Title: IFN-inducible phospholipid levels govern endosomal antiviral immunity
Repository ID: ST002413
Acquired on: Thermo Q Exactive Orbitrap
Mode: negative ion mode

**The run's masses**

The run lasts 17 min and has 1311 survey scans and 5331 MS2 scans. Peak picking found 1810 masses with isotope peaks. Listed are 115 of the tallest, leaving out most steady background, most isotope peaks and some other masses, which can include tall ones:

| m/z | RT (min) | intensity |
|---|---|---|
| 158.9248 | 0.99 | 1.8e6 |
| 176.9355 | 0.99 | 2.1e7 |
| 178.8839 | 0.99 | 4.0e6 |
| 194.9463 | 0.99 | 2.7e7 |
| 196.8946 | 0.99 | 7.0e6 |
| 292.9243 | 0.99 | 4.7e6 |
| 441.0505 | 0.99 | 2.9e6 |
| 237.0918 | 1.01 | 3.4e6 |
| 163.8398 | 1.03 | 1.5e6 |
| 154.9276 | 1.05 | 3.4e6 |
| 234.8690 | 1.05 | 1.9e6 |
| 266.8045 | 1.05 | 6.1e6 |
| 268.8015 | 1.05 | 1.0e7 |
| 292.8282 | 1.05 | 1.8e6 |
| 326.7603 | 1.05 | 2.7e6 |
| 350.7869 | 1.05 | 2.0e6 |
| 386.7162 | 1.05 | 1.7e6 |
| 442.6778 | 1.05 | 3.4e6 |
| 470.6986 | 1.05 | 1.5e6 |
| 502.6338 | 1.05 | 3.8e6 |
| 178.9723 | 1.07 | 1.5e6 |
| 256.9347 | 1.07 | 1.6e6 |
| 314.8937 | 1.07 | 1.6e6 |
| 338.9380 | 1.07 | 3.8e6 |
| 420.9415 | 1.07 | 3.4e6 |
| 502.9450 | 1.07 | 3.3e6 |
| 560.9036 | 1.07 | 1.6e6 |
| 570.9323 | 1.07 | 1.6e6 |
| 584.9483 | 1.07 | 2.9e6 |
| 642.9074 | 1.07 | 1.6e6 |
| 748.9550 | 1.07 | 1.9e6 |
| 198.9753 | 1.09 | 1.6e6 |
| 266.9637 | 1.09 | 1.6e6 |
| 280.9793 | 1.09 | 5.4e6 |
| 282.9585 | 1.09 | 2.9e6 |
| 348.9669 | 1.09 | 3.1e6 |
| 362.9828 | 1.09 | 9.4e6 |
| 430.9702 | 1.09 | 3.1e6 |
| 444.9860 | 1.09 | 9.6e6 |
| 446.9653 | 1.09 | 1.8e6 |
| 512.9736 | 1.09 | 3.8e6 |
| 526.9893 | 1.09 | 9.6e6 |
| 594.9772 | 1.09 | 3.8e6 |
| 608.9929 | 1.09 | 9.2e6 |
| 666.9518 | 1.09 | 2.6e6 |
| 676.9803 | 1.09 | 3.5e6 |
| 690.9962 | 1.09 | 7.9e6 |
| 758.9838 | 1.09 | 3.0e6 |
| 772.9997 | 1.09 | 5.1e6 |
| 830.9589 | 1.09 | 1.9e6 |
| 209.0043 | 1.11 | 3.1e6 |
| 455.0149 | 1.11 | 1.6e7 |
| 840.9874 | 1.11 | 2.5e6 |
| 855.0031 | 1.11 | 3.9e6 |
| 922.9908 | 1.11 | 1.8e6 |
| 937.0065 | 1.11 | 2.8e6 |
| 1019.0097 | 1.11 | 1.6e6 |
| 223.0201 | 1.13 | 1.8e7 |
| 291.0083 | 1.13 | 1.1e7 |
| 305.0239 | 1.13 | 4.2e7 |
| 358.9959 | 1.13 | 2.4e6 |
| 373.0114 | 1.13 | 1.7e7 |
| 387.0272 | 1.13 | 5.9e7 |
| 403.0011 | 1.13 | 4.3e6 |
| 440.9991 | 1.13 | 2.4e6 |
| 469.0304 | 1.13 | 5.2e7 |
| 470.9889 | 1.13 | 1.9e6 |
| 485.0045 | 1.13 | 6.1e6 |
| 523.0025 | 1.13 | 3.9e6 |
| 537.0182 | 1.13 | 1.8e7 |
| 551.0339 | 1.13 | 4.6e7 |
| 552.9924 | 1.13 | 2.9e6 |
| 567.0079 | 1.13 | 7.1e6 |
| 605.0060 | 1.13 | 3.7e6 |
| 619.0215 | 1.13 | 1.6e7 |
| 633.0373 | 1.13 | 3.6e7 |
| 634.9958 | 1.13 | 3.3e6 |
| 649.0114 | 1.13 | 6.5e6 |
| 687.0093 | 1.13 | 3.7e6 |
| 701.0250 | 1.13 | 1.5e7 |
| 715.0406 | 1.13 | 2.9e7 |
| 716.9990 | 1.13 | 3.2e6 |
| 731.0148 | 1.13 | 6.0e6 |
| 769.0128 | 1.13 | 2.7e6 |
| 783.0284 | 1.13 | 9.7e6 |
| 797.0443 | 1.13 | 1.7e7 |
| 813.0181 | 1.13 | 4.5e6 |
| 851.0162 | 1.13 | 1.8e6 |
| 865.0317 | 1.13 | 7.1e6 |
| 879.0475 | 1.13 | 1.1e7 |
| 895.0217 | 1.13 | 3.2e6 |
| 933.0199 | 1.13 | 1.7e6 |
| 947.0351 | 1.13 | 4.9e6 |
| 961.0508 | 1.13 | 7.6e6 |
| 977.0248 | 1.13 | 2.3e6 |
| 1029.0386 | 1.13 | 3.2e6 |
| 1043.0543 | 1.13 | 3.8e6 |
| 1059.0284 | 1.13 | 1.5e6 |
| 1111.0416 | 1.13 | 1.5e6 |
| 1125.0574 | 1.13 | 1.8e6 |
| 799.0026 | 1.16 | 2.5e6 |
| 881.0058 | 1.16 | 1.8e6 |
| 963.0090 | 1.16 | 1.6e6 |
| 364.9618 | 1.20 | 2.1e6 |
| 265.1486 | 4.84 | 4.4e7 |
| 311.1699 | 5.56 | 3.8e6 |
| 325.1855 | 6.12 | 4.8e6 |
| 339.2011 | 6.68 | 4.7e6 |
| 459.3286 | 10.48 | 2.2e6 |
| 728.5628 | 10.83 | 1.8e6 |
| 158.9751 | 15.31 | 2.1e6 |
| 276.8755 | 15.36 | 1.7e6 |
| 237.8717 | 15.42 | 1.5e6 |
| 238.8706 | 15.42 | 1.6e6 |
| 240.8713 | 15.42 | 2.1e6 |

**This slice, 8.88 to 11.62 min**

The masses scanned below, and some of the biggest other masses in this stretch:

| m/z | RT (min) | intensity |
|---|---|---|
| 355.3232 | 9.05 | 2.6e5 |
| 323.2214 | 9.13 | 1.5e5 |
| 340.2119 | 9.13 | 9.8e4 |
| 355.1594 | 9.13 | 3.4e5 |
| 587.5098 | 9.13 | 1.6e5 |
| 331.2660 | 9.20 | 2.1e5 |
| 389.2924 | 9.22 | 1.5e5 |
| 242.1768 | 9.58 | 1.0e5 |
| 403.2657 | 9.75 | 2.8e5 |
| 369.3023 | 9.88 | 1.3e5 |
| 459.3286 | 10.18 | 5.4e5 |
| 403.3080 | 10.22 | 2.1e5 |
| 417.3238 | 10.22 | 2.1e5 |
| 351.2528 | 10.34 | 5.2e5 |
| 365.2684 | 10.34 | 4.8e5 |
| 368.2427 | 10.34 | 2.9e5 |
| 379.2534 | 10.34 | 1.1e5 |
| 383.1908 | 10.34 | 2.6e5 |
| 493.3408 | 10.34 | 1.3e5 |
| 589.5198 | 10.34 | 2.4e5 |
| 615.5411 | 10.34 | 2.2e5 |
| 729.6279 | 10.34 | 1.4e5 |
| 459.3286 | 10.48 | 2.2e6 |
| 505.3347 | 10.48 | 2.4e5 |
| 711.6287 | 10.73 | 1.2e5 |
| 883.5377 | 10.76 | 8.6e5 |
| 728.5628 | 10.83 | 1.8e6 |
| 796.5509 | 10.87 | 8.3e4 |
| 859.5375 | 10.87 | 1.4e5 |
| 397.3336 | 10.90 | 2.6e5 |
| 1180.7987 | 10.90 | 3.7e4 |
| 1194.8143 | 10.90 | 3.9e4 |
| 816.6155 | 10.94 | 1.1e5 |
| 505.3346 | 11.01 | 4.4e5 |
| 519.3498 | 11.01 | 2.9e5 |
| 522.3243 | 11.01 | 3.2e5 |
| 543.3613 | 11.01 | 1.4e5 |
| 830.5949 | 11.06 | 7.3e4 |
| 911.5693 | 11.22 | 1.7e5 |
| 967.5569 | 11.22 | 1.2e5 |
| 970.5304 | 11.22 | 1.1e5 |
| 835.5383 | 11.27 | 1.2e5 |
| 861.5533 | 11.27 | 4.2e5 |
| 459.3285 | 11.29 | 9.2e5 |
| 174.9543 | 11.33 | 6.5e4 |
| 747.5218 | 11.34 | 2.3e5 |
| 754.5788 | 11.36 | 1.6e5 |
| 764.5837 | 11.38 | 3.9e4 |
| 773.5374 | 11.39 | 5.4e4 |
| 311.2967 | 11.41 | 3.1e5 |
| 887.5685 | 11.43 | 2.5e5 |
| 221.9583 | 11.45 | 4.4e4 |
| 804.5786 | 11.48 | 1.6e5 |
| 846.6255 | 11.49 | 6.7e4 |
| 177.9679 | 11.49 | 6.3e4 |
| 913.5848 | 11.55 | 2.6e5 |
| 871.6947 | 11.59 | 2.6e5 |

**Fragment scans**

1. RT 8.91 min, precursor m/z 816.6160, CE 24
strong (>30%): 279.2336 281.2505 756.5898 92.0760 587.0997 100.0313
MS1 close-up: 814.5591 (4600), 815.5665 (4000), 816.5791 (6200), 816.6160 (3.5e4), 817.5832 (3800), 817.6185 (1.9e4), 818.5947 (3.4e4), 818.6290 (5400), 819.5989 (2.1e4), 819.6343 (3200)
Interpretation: Ion C45H87NO9P-, likely [M+HCOO]- of C44H86NO7P; structure open.
Assigned peaks: 279.2336 = C18H31O2-

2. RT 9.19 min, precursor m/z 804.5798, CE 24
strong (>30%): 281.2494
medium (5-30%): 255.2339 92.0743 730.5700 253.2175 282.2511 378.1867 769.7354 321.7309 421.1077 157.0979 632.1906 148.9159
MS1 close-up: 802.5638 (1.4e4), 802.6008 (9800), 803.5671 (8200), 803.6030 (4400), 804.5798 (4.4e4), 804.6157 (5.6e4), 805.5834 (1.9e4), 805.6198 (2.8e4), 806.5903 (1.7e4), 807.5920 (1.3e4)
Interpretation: [M+HCOO]- of PC 34:1, C42H82NO8P. This scan alone may not settle the call. The spectrum may be mixed.
Assigned peaks: 281.2494 = C18H33O2- | 255.2339 = C16H31O2- | 253.2175 = C16H29O2-

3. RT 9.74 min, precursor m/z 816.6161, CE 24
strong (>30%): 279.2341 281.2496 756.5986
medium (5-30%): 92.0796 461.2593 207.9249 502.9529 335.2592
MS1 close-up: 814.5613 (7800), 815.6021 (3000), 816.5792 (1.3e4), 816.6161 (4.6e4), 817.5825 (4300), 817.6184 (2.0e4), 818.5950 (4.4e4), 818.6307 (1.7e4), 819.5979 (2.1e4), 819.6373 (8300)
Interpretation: Ion C45H87NO9P-, likely [M+HCOO]- of C44H86NO7P; structure open. This scan alone may not settle the call.
Assigned peaks: 335.2592 = C21H35O3- | 281.2496 = C18H33O2- | 279.2341 = C18H31O2-

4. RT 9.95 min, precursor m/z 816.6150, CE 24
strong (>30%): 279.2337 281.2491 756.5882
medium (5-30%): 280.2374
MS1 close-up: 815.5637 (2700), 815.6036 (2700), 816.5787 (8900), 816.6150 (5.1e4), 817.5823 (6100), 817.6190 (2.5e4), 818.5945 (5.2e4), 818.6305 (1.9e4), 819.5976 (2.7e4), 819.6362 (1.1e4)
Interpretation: Ion C45H87NO9P-, likely [M+HCOO]- of C44H86NO7P; structure open. Likely class: Glycerophospholipids.
Assigned peaks: 281.2491 = C18H33O2- | 279.2337 = C18H31O2-

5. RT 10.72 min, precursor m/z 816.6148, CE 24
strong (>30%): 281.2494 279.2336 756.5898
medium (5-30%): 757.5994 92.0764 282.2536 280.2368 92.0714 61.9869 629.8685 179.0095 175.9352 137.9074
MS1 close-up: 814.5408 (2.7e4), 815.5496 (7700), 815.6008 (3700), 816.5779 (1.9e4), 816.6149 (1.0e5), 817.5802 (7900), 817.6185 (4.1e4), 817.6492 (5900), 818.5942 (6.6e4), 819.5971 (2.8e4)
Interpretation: Composition C45H87NO9P-; not identified further.
Assigned peaks: 281.2494 = C18H33O2- | 279.2336 = C18H31O2- | 92.0714 = C3H10NO2-

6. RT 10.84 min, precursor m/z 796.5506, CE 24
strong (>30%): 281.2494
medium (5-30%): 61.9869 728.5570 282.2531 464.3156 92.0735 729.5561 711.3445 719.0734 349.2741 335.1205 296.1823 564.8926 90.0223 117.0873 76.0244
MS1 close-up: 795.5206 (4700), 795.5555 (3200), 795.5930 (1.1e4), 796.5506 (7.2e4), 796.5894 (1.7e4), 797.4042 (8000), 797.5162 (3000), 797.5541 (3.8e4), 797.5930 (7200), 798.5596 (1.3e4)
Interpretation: Composition C42H80NNaO9P-; not identified further. This ion alone may not settle the call.
Assigned peaks: 464.3156 = C23H47NO6P- | 349.2741 = C20H38NaO3- | 281.2494 = C18H33O2-

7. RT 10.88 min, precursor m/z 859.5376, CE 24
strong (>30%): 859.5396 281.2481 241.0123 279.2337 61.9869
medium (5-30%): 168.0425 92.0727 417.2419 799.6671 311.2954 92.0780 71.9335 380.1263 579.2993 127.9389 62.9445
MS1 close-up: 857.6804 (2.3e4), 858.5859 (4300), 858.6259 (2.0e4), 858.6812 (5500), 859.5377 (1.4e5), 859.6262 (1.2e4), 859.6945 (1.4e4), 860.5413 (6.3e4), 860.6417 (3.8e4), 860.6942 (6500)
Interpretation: phosphatidylinositol; PI 18:1_18:2; C45H81O13P; [M-H]-.
Assigned peaks: 859.5396 = C45H80O13P- (precursor) | 417.2419 = C21H38O6P- | 380.1263 = C22H20O6-• | 311.2954 = C20H39O2- | 279.2337 = C18H31O2- | 241.0123 = C6H10O8P- | 168.0425 = C8H8O4-•

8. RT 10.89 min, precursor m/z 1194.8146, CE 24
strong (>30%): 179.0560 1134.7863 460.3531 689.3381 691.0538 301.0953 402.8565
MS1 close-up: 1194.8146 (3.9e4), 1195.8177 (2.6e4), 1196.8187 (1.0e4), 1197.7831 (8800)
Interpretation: Best ion formula, uncertain: C62H116NO20-.

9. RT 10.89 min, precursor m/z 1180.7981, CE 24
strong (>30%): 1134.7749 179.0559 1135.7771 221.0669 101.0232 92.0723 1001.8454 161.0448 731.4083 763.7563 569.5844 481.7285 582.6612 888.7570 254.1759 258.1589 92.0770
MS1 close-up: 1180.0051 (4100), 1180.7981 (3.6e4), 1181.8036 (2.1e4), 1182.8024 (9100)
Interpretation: Best ion formula, uncertain: C61H114NO20-.

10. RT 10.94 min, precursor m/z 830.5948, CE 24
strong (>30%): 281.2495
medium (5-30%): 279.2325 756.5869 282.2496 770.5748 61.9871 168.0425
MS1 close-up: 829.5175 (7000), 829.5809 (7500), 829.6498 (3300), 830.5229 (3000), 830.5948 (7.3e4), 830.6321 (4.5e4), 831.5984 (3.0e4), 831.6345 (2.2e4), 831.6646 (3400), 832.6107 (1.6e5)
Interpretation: PC 18:1_18:1, C44H84NO8P, [M+HCOO]-; phosphatidylcholine by its class-specific fragments.
Assigned peaks: 281.2495 = C18H33O2- | 279.2325 = C18H31O2- | 168.0425 = C4H11NO4P-

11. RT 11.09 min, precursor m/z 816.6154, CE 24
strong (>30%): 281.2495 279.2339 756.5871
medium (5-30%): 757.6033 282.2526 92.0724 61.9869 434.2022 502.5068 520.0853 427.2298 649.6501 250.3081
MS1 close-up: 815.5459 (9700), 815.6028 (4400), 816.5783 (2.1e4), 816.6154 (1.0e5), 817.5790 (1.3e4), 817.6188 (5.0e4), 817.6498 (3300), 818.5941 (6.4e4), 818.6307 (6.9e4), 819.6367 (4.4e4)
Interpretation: Composition C45H87NO9P-; not identified further. Likely class: Glycerophospholipids.
Assigned peaks: 649.6501 = C43H85O3- | 281.2495 = C18H33O2- | 279.2339 = C18H31O2- | 92.0724 = C3H10NO2-

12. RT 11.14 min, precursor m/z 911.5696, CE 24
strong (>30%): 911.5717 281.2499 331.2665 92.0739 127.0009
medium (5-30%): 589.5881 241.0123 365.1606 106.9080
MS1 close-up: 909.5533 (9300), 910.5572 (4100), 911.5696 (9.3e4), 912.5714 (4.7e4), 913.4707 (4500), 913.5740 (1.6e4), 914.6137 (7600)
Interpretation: The fragments point to phosphatidylinositol: PI 18:1_22:4, C49H85O13P, [M-H]-.
Assigned peaks: 911.5717 = C49H84O13P- (precursor) | 365.1606 = C19H25O7- | 281.2499 = C18H33O2- | 241.0123 = C6H10O8P-

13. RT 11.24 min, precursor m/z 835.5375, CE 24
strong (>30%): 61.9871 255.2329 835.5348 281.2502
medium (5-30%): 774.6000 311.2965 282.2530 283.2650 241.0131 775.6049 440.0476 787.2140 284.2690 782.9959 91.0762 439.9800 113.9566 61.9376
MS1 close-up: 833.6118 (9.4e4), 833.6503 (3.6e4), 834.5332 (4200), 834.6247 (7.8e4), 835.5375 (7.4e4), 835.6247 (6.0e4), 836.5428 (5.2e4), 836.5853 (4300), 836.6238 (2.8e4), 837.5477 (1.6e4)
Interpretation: [M-H]- of PI 16:0_18:1, C43H81O13P (rule-based lipid annotation). Chain lengths come from the fragments; sn-positions and double-bond positions are open.
Assigned peaks: 835.5348 = C43H80O13P- (precursor) | 311.2965 = C20H39O2- | 283.2650 = C18H35O2- | 255.2329 = C16H31O2- | 241.0131 = C6H10O8P- | 91.0762 = C4H11O2-

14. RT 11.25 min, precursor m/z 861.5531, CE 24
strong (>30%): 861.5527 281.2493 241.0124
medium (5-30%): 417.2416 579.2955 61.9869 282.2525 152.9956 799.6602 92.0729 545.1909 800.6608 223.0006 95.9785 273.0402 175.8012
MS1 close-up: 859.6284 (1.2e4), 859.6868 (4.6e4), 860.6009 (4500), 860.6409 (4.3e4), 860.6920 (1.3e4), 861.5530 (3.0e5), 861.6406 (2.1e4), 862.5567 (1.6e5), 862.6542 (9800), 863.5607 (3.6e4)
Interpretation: Level 3: PI 18:1_18:1 | C45H83O13P | [M-H]-.
Assigned peaks: 861.5527 = C45H82O13P- (precursor) | 579.2955 = C27H48O11P- | 417.2416 = C21H38O6P- | 281.2493 = C18H33O2- | 273.0402 = C14H9O6- | 241.0124 = C6H10O8P- | 152.9956 = C3H6O5P-

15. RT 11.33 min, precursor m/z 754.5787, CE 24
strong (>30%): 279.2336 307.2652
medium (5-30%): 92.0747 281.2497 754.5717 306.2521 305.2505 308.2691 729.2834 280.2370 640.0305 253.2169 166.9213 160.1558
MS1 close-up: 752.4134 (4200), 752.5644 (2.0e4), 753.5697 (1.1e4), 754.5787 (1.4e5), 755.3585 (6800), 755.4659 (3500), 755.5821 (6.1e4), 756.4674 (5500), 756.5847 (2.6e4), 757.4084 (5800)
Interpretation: Best ion formula, uncertain: C43H81NO7P-.
Assigned peaks: 754.5717 = C43H81NO7P- (precursor) | 307.2652 = C20H35O2- | 281.2497 = C18H33O2- | 279.2336 = C18H31O2- | 253.2169 = C16H29O2-

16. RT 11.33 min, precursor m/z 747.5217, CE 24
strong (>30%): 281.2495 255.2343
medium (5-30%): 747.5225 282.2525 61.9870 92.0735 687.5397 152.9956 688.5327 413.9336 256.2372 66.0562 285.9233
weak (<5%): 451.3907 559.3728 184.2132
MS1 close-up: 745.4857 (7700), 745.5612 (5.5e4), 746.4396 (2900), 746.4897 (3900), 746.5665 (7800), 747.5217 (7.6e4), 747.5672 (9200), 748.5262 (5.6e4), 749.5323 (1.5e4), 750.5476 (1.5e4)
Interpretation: Fragments are those of a phosphatidylglycerol (or its isomer BMP). Mass fits PG 16:0_18:1, C40H77O10P, as [M-H]-. Double-bond positions are not determined.
Assigned peaks: 747.5225 = C40H76O10P- (precursor) | 281.2495 = C18H33O2- | 255.2343 = C16H31O2- | 152.9956 = C3H6O5P-

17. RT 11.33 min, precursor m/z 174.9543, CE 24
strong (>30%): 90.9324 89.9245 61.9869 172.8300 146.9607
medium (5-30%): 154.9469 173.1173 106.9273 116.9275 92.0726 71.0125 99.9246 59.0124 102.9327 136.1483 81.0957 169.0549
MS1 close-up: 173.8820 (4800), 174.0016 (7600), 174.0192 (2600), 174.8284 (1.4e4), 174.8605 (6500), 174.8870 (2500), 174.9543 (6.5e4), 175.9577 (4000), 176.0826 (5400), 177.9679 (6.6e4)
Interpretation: Likely inorganic or metal-containing ion.

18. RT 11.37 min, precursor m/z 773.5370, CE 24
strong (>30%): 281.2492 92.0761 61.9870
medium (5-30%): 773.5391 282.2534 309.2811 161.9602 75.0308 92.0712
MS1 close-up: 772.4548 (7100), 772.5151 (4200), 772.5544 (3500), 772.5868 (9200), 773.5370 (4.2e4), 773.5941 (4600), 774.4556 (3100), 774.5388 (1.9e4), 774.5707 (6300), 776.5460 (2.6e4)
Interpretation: Composition C42H78O10P-; not identified further.
Assigned peaks: 773.5391 = C42H78O10P- (precursor) | 309.2811 = C20H37O2- | 281.2492 = C18H33O2-

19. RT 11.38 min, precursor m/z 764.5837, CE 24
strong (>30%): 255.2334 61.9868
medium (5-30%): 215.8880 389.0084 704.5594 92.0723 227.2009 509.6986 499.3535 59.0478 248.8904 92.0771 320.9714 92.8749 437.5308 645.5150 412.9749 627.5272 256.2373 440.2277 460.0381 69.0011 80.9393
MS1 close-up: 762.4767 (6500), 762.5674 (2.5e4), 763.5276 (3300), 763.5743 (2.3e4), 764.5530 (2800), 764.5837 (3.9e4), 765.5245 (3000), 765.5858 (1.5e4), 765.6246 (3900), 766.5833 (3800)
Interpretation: Best ion formula, uncertain: C41H83NO9P-.

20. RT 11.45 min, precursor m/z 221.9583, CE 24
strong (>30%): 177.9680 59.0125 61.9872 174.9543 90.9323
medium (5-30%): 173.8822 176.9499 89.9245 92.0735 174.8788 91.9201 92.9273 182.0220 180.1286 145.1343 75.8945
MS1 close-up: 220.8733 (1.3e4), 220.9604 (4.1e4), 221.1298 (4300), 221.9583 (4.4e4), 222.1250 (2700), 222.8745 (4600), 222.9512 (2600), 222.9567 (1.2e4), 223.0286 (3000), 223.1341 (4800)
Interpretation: Likely inorganic or metal-containing ion.

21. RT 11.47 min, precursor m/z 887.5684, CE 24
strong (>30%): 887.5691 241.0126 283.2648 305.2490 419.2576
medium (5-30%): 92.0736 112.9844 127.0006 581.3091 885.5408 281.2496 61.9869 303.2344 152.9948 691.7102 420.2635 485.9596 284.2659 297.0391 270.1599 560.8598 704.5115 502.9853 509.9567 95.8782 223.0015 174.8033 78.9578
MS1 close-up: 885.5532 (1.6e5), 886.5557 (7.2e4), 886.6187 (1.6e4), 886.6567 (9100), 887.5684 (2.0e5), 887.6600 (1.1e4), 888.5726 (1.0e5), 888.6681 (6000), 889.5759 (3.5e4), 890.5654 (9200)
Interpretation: PI 18:0_20:3, C47H85O13P, [M-H]-; phosphatidylinositol by its class-specific fragments.
Assigned peaks: 887.5691 = C47H84O13P- (precursor) | 581.3091 = C27H50O11P- | 419.2576 = C21H40O6P- | 305.2490 = C20H33O2- | 303.2344 = C20H31O2- | 297.0391 = C9H14O9P- | 283.2648 = C18H35O2- | 281.2496 = C18H33O2- | 241.0126 = C6H10O8P- | 223.0015 = C6H8O7P-

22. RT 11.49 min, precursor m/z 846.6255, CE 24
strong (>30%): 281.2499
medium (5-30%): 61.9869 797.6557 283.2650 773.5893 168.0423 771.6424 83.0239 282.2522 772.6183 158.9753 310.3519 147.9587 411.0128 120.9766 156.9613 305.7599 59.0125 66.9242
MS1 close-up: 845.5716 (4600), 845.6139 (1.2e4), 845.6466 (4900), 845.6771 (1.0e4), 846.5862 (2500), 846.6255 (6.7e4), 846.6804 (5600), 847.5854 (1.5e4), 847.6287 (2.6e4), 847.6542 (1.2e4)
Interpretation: Best ion formula, uncertain: C46H89NO10P-.
Assigned peaks: 283.2650 = C18H35O2- | 281.2499 = C18H33O2- | 168.0423 = C8H8O4-•

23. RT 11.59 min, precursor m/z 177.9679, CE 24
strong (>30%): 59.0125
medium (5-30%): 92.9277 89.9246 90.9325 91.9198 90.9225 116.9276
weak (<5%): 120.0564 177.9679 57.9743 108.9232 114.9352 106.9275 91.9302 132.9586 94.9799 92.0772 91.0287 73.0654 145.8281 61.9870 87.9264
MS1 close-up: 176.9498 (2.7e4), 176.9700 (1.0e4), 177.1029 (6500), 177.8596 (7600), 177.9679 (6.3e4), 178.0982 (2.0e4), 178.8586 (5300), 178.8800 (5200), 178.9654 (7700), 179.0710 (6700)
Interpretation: Likely inorganic or metal-containing ion.

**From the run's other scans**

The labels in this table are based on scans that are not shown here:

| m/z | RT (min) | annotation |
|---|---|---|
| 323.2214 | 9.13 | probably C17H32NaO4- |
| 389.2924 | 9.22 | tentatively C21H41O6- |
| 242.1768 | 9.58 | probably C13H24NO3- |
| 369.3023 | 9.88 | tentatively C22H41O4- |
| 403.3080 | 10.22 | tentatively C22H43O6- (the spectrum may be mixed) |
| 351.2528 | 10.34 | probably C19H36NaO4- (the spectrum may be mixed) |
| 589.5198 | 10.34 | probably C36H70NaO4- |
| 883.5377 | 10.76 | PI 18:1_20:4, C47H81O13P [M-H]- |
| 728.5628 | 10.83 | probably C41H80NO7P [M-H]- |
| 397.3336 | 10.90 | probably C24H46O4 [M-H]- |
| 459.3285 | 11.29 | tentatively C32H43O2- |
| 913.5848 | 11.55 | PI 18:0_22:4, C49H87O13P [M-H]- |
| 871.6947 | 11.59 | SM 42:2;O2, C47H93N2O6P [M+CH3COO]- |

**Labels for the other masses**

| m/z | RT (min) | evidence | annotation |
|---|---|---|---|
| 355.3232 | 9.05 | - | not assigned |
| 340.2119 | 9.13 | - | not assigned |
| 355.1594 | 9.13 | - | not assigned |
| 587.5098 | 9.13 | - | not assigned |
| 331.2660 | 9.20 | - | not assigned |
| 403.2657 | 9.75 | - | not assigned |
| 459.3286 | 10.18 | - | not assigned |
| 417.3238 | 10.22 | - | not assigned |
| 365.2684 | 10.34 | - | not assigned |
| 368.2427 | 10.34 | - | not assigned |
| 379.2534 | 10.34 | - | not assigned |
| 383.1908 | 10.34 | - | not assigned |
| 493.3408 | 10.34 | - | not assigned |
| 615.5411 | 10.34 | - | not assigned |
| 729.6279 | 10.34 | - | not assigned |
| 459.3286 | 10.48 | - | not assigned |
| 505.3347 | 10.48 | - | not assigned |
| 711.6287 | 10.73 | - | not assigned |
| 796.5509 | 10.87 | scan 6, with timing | probably [M-H+HCOONa]- of the molecule that gives 728.5628 (C41H80NO7P) |
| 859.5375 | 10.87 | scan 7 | PI 18:1_18:2, C45H81O13P [M-H]- |
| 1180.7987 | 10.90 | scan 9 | tentatively C61H114NO20- |
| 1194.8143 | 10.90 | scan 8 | tentatively C62H116NO20- |
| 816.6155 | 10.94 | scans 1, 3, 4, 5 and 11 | probably C44H86NO7P [M+HCOO]- |
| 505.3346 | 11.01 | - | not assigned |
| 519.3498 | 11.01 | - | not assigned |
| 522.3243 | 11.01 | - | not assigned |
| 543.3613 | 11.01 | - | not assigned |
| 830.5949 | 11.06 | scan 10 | PC 18:1_18:1, C44H84NO8P [M+HCOO]- |
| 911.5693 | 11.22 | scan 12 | PI 18:1_22:4, C49H85O13P [M-H]- |
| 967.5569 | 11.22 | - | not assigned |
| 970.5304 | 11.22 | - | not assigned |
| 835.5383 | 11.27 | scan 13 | PI 16:0_18:1, C43H81O13P [M-H]- |
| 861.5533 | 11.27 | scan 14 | PI 18:1_18:1, C45H83O13P [M-H]- |
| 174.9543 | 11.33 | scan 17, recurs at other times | probably an inorganic or metal-containing ion (perhaps background, or a peak's tail) |
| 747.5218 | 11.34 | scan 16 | PG 16:0_18:1 or its isomer BMP, C40H77O10P [M-H]- |
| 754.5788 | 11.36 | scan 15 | tentatively C43H81NO7P- |
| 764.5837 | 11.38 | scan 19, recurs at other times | tentatively C41H83NO9P- (perhaps background, or a peak's tail) |
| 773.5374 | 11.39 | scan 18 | C42H78O10P- |
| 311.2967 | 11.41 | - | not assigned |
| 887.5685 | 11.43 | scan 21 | PI 18:0_20:3, C47H85O13P [M-H]- |
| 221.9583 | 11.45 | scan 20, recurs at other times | probably an inorganic or metal-containing ion (perhaps background, or a peak's tail) |
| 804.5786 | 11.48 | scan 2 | likely PC 34:1, C42H82NO8P [M+HCOO]- (the spectrum may be mixed) |
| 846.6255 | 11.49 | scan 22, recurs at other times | tentatively C46H89NO10P- (perhaps background, or a peak's tail) |
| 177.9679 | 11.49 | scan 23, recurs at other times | probably an inorganic or metal-containing ion (perhaps background, or a peak's tail) |

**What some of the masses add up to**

- At 10.83 min, 2 masses probably come from one molecule, C41H80NO7P: 728.5628 [M-H]- and 796.5509 [M-H+HCOONa]-.